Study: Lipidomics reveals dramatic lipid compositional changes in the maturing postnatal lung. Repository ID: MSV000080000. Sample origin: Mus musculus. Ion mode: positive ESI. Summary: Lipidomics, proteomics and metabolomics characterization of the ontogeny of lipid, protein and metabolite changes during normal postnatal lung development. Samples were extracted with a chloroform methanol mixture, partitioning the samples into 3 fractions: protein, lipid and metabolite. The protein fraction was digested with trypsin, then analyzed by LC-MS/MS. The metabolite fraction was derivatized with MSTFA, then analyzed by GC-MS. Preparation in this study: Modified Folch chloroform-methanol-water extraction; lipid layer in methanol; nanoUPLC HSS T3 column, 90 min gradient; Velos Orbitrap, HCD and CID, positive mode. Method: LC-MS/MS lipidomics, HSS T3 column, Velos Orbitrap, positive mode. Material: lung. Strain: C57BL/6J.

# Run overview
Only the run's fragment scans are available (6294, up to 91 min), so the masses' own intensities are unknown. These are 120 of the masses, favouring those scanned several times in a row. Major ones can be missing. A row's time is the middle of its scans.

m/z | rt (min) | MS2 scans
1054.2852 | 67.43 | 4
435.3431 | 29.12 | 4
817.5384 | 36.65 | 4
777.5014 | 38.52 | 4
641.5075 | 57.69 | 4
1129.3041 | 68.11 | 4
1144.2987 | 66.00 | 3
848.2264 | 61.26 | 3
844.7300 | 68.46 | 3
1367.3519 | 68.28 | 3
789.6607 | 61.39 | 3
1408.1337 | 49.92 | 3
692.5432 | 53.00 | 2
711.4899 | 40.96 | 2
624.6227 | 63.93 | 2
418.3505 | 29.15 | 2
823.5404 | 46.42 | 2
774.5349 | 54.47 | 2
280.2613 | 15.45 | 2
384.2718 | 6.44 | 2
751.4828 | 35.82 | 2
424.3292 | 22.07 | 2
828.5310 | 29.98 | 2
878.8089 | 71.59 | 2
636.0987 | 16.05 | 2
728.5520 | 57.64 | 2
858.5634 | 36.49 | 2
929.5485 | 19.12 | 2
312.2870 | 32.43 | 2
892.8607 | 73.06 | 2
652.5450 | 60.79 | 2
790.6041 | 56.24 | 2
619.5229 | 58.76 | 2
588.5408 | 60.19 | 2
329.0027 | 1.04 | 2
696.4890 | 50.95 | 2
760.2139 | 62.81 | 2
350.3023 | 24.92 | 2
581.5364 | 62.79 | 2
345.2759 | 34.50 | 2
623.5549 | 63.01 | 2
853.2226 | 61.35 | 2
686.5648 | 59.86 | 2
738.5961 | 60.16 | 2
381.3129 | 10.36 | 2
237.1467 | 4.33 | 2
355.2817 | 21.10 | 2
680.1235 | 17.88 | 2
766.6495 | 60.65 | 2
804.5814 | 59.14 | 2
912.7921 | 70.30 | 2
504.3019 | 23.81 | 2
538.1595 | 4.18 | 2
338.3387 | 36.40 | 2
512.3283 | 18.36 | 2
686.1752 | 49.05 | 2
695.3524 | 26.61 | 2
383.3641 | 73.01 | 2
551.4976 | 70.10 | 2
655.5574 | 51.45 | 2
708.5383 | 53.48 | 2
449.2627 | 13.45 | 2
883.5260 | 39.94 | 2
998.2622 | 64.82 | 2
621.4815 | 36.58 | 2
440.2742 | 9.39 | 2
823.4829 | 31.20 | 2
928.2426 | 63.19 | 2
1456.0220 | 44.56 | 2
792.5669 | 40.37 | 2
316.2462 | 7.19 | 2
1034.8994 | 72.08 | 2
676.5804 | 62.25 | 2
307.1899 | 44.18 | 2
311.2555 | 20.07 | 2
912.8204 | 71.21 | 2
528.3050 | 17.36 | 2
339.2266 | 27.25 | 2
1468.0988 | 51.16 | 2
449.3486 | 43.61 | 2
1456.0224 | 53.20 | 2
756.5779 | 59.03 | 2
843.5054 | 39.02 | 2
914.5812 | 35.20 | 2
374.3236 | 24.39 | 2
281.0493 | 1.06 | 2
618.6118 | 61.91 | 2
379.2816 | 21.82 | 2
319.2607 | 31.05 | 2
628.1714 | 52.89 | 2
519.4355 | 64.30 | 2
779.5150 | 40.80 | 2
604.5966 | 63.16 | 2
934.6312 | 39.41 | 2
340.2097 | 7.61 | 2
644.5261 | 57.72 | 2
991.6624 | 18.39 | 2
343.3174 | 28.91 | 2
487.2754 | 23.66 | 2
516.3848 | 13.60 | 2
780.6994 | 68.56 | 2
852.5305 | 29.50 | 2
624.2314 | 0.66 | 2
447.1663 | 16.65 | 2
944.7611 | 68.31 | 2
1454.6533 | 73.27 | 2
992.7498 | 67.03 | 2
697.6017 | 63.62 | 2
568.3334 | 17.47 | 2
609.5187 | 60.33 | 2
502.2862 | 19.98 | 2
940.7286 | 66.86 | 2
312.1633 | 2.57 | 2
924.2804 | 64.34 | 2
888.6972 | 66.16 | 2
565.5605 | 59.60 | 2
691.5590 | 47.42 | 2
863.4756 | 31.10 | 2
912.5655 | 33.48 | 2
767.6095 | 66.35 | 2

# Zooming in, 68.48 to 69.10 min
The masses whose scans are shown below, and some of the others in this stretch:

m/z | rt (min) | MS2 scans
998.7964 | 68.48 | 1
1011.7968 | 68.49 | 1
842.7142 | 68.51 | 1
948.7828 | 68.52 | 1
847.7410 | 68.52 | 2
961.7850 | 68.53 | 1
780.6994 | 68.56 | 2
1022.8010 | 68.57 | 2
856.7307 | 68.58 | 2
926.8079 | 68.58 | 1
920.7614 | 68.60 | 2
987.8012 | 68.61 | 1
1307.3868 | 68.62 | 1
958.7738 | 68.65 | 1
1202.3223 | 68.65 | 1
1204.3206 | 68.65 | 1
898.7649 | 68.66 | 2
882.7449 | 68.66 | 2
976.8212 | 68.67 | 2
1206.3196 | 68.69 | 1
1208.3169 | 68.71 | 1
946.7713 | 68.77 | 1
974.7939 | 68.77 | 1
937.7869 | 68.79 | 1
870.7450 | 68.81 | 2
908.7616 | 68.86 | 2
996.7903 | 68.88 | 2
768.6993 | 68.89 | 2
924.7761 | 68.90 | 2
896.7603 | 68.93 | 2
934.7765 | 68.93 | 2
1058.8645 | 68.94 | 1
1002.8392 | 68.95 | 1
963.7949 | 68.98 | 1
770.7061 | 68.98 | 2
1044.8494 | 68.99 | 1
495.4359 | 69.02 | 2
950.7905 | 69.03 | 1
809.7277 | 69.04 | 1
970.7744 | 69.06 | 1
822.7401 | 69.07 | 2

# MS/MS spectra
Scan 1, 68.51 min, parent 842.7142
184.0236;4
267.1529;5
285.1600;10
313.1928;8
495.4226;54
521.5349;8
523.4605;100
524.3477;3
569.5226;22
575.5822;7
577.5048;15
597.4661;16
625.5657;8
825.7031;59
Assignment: Ion formula probably C53H96NO6+.

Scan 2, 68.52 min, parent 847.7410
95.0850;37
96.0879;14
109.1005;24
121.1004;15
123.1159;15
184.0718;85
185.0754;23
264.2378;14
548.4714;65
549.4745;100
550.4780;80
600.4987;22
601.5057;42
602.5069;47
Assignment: Small ions: 123.1159 C9H15+, 121.1004 C9H13+, 109.1005 C8H13+, 95.0850 C7H11+.

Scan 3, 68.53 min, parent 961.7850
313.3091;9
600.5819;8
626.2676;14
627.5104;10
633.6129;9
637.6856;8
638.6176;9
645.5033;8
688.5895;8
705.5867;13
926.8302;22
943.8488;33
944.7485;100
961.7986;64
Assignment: Ion formula probably C61H105N2O6+. This ion alone may not settle the call.

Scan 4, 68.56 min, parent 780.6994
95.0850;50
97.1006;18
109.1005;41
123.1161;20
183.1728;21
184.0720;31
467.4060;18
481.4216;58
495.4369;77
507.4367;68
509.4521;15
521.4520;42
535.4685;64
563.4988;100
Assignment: triacylglycerol; TG 45:1; C48H90O6; [M+NH4]+.
Assigned peaks: 95.0850 C7H11+ | 97.1006 C7H13+ | 109.1005 C8H13+ | 123.1161 C9H15+ | 183.1728 C12H23O+ | 467.4060 C29H55O4+ | 481.4216 C30H57O4+ | 495.4369 C31H59O4+ | 507.4367 C32H59O4+ | 509.4521 C32H61O4+ | 521.4520 C33H61O4+ | 535.4685 C34H63O4+ | 563.4988 C36H67O4+

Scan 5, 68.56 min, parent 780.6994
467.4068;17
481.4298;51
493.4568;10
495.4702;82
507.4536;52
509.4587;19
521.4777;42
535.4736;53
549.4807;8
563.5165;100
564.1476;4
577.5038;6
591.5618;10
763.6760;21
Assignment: The ion is C48H94NO6+.

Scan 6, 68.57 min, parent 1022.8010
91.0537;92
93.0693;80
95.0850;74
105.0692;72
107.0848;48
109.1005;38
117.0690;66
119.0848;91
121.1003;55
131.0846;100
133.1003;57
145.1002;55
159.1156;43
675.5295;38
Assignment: Small ions: 159.1156 C12H15+, 145.1002 C11H13+, 133.1003 C10H13+, 131.0846 C10H11+, 121.1003 C9H13+, 119.0848 C9H11+, 117.0690 C9H9+, 109.1005 C8H13+, 107.0848 C8H11+, 105.0692 C8H9+, 95.0850 C7H11+, 93.0693 C7H9+, 91.0537 C7H7+.

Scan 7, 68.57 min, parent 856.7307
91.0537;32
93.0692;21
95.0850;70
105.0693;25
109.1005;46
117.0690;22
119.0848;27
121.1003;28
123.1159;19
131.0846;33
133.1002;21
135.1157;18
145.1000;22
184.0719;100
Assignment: Small ions: 145.1000 C11H13+, 135.1157 C10H15+, 133.1002 C10H13+, 131.0846 C10H11+, 123.1159 C9H15+, 121.1003 C9H13+, 119.0848 C9H11+, 117.0690 C9H9+, 109.1005 C8H13+, 105.0693 C8H9+, 95.0850 C7H11+, 93.0692 C7H9+, 91.0537 C7H7+.

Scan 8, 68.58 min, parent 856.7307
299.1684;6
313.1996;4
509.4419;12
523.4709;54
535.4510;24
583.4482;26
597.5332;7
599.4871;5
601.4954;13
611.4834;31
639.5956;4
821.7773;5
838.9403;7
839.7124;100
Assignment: Ion formula probably C54H98NO6+.

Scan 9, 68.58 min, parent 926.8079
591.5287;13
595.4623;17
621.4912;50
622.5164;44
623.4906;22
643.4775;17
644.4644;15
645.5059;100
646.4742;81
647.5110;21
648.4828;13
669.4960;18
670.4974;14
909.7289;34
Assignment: The ion is C59H108NO6+.

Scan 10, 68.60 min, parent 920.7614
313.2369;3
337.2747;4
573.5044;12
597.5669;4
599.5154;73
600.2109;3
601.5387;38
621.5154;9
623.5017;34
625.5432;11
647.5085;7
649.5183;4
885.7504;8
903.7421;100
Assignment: The ion is C59H102NO6+. Likely class: Glycerolipids.
Assigned peaks: 573.5044 C34H69O6+ | 599.5154 C43H67O+ | 623.5017 C41H67O4+

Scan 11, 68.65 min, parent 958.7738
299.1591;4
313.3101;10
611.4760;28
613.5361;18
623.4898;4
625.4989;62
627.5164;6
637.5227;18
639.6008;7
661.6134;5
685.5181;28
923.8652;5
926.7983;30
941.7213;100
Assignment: Ion formula probably C62H104NO6+. A better scan would help confirm this.

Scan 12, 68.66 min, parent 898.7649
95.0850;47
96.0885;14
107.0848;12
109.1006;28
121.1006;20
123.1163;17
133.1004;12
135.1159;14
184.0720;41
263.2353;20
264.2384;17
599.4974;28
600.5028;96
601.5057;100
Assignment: Small ions: 135.1159 C10H15+, 133.1004 C10H13+, 123.1163 C9H15+, 121.1006 C9H13+, 109.1006 C8H13+, 107.0848 C8H11+, 95.0850 C7H11+.

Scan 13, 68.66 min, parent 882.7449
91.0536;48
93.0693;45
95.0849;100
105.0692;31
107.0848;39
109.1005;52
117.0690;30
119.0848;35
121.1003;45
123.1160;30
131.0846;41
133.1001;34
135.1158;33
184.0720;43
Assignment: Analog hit: TG 52:7 | [M+NH4]+ | delta +16.0313 | +CH4. Likely C56H96O6, observed as [M+NH4]+. The formula is firmer than the structure.
Assigned peaks: 91.0536 C7H7+ | 93.0693 C7H9+ | 95.0849 C7H11+ | 105.0692 C8H9+ | 107.0848 C8H11+ | 109.1005 C8H13+ | 117.0690 C9H9+ | 119.0848 C9H11+ | 121.1003 C9H13+ | 123.1160 C9H15+ | 131.0846 C10H11+ | 133.1001 C10H13+ | 135.1158 C10H15+

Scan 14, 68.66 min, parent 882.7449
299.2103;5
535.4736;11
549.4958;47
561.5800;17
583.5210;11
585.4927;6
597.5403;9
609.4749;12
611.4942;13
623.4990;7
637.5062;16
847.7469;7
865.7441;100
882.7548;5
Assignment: Ion formula probably C56H100NO6+. Likely class: Glycerolipids.
Assigned peaks: 535.4736 C37H61NO+• | 597.5403 C37H73O5+ | 623.4990 C41H67O4+ | 865.7441 C56H99NO5+• | 882.7548 C56H100NO6+ precursor

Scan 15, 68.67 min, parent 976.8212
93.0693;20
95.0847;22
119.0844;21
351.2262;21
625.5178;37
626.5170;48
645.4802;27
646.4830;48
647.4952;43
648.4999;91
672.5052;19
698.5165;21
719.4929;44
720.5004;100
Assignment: Ion formula probably C63H110NO6+.

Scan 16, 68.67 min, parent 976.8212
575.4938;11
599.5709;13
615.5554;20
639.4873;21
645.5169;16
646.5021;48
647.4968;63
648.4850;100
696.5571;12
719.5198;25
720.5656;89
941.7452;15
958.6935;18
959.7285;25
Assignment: Ion formula probably C63H110NO6+.

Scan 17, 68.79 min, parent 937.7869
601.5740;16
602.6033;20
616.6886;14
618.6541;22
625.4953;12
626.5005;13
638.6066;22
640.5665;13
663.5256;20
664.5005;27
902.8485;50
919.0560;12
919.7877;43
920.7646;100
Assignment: Ion formula probably C59H105N2O6+. This ion alone may not settle the call.

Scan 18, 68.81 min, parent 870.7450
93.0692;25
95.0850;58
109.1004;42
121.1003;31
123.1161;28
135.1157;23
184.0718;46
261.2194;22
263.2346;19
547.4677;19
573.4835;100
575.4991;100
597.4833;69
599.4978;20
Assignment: [M+NH4]+ of TG 52:5, C55H96O6 (rule-based lipid annotation).
Assigned peaks: 93.0692 C7H9+ | 95.0850 C7H11+ | 109.1004 C8H13+ | 121.1003 C9H13+ | 123.1161 C9H15+ | 135.1157 C10H15+ | 261.2194 C18H29O+ | 263.2346 C18H31O+ | 547.4677 C35H63O4+ | 573.4835 C37H65O4+ | 575.4991 C37H67O4+ | 597.4833 C39H65O4+ | 599.4978 C39H67O4+

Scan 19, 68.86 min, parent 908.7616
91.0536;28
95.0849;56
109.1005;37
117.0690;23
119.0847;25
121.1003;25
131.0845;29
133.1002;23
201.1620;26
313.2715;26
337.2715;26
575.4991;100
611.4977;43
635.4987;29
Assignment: [M+NH4]+ of TG 55:7, C58H98O6 (rule-based lipid annotation).
Assigned peaks: 91.0536 C7H7+ | 95.0849 C7H11+ | 109.1005 C8H13+ | 117.0690 C9H9+ | 119.0847 C9H11+ | 121.1003 C9H13+ | 131.0845 C10H11+ | 133.1002 C10H13+ | 201.1620 C15H21+ | 313.2715 C19H37O3+ | 337.2715 C21H37O3+ | 575.4991 C37H67O4+ | 611.4977 C40H67O4+ | 635.4987 C42H67O4+

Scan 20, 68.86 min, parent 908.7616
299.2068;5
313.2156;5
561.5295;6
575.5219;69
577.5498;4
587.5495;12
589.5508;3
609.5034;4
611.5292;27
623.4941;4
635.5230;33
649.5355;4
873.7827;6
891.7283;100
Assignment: Ion formula probably C58H102NO6+.

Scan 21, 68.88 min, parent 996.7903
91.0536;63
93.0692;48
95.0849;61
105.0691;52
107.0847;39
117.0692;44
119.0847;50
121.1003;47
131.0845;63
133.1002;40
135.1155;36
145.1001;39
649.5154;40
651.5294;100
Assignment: Ion formula probably C65H106NO6+.
Assigned peaks: 91.0536 C7H7+ | 93.0692 C7H9+ | 95.0849 C7H11+ | 105.0691 C8H9+ | 107.0847 C8H11+ | 117.0692 C9H9+ | 119.0847 C9H11+ | 121.1003 C9H13+ | 131.0845 C10H11+ | 133.1002 C10H13+ | 135.1155 C10H15+ | 145.1001 C11H13+ | 649.5154 C43H69O4+ | 651.5294 C43H71O4+

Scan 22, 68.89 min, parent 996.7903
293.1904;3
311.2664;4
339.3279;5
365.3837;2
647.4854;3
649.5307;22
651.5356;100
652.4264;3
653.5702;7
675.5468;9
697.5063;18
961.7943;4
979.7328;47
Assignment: The ion is C65H106NO6+. Likely class: Glycerolipids. A better scan would help confirm this.
Assigned peaks: 649.5307 C47H69O+ | 651.5356 C46H69NO+• | 675.5468 C49H71O+

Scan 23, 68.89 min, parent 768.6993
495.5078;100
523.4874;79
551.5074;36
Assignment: Ion formula probably C47H94NO6+. A better scan would help confirm this. Much of the strong signal is not assigned to this ion.

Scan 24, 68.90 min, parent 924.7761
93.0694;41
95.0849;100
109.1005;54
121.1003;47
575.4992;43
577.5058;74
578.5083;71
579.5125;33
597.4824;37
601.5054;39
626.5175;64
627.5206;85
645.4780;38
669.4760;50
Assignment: Small ions: 121.1003 C9H13+, 109.1005 C8H13+, 95.0849 C7H11+, 93.0694 C7H9+.

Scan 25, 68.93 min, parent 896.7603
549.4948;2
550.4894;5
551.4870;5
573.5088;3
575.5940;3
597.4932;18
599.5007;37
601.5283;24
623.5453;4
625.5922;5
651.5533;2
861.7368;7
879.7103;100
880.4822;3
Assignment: Level 3: TG 54:6 | C57H98O6 | [M+NH4]+. Sum composition; the individual chains are not resolved.
Assigned peaks: 599.5007 C39H67O4+

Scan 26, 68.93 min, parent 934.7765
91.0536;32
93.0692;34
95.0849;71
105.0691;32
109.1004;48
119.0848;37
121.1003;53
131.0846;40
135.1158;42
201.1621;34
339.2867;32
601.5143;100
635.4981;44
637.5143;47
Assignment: Level 3: TG 57:8 | C60H100O6 | [M+NH4]+.
Assigned peaks: 91.0536 C7H7+ | 93.0692 C7H9+ | 95.0849 C7H11+ | 105.0691 C8H9+ | 109.1004 C8H13+ | 119.0848 C9H11+ | 121.1003 C9H13+ | 131.0846 C10H11+ | 135.1158 C10H15+ | 201.1621 C15H21+ | 339.2867 C21H39O3+ | 601.5143 C39H69O4+ | 635.4981 C42H67O4+ | 637.5143 C42H69O4+

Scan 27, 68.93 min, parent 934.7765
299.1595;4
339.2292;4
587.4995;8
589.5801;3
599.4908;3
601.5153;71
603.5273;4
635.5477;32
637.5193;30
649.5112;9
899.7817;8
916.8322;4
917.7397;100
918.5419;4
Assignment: The ion is C60H104NO6+. A better scan would help confirm this.

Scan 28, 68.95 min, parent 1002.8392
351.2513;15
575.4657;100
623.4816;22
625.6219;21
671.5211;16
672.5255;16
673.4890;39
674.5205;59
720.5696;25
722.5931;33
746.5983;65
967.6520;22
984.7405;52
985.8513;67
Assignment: Ion formula probably C65H112NO6+.

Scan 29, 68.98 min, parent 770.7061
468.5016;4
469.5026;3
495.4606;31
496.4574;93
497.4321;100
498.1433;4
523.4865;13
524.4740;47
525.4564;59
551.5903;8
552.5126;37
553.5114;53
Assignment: Ion formula probably C47H94NO6+. What was isolated is the M+2 isotope of that ion.

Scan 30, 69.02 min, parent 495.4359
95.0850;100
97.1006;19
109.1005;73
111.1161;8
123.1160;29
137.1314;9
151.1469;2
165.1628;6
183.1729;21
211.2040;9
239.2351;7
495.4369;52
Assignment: The ion is C31H59O4+. Likely class: Glycerolipids.
Assigned peaks: 95.0850 C7H11+ | 97.1006 C7H13+ | 109.1005 C8H13+ | 111.1161 C8H15+ | 123.1160 C9H15+ | 137.1314 C10H17+ | 165.1628 C12H21+ | 183.1729 C12H23O+ | 211.2040 C14H27O+ | 239.2351 C16H31O+ | 495.4369 C31H59O4+ precursor

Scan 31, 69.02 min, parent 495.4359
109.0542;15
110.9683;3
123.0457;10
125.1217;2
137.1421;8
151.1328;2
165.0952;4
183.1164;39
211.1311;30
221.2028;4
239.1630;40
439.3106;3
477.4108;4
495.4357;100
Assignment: Ion formula probably C31H59O4+.
Assigned peaks: 183.1164 C14H15+ | 211.1311 C12H19O3+ | 239.1630 C14H23O3+ | 495.4357 C31H59O4+ precursor

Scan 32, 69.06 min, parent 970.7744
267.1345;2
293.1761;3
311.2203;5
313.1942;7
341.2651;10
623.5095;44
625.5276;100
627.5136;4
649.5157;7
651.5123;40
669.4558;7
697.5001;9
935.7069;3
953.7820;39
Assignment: Ion formula probably C63H104NO6+.
Assigned peaks: 311.2203 C18H31O4+ | 313.1942 C24H25+ | 341.2651 C20H37O4+ | 623.5095 C37H69NO6+• | 625.5276 C45H69O+ | 649.5157 C43H69O4+

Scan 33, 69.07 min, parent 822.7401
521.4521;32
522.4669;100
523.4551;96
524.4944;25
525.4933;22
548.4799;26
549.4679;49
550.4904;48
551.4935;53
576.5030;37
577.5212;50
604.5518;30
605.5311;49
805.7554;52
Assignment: Ion formula probably C51H98NO6+. What was isolated is the M+2 isotope of that ion.

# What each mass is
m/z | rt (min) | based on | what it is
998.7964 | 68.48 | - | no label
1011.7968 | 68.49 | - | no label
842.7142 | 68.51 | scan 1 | tentatively C53H96NO6+
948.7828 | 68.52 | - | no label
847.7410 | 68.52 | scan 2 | no label
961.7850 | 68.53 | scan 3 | tentatively C61H105N2O6+
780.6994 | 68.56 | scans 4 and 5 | TG 45:1, C48H90O6 [M+NH4]+
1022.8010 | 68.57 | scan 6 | no label
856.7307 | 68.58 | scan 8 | tentatively C54H98NO6+
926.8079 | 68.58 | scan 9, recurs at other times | probably C59H108NO6+ (perhaps background, or a peak's tail)
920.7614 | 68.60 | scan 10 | C59H102NO6+
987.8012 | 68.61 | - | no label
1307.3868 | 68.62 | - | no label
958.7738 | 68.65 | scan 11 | tentatively C62H104NO6+
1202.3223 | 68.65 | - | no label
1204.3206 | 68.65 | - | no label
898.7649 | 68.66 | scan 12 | no label
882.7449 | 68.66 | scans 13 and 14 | probably C56H96O6 [M+NH4]+
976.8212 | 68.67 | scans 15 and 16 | tentatively C63H110NO6+
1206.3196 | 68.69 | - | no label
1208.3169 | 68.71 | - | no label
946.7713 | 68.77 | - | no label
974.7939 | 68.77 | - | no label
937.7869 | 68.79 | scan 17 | tentatively C59H105N2O6+
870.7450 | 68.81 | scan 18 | TG 52:5, C55H96O6 [M+NH4]+
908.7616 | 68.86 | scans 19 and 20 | TG 55:7, C58H98O6 [M+NH4]+
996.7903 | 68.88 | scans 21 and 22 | tentatively C65H106NO6+
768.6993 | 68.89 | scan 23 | tentatively C47H94NO6+ (the spectrum may be mixed)
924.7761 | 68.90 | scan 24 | no label
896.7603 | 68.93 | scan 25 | TG 54:6, C57H98O6 [M+NH4]+
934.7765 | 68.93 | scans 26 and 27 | TG 57:8, C60H100O6 [M+NH4]+
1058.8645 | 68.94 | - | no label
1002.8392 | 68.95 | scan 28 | tentatively C65H112NO6+
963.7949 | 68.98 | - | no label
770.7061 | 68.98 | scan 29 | perhaps an isotope peak of C47H94NO6+
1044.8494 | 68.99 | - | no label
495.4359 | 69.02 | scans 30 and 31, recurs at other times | C31H59O4+ (perhaps background, or a peak's tail)
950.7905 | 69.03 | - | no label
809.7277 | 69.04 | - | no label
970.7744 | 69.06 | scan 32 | tentatively C63H104NO6+
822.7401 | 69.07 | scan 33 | perhaps an isotope peak of C51H98NO6+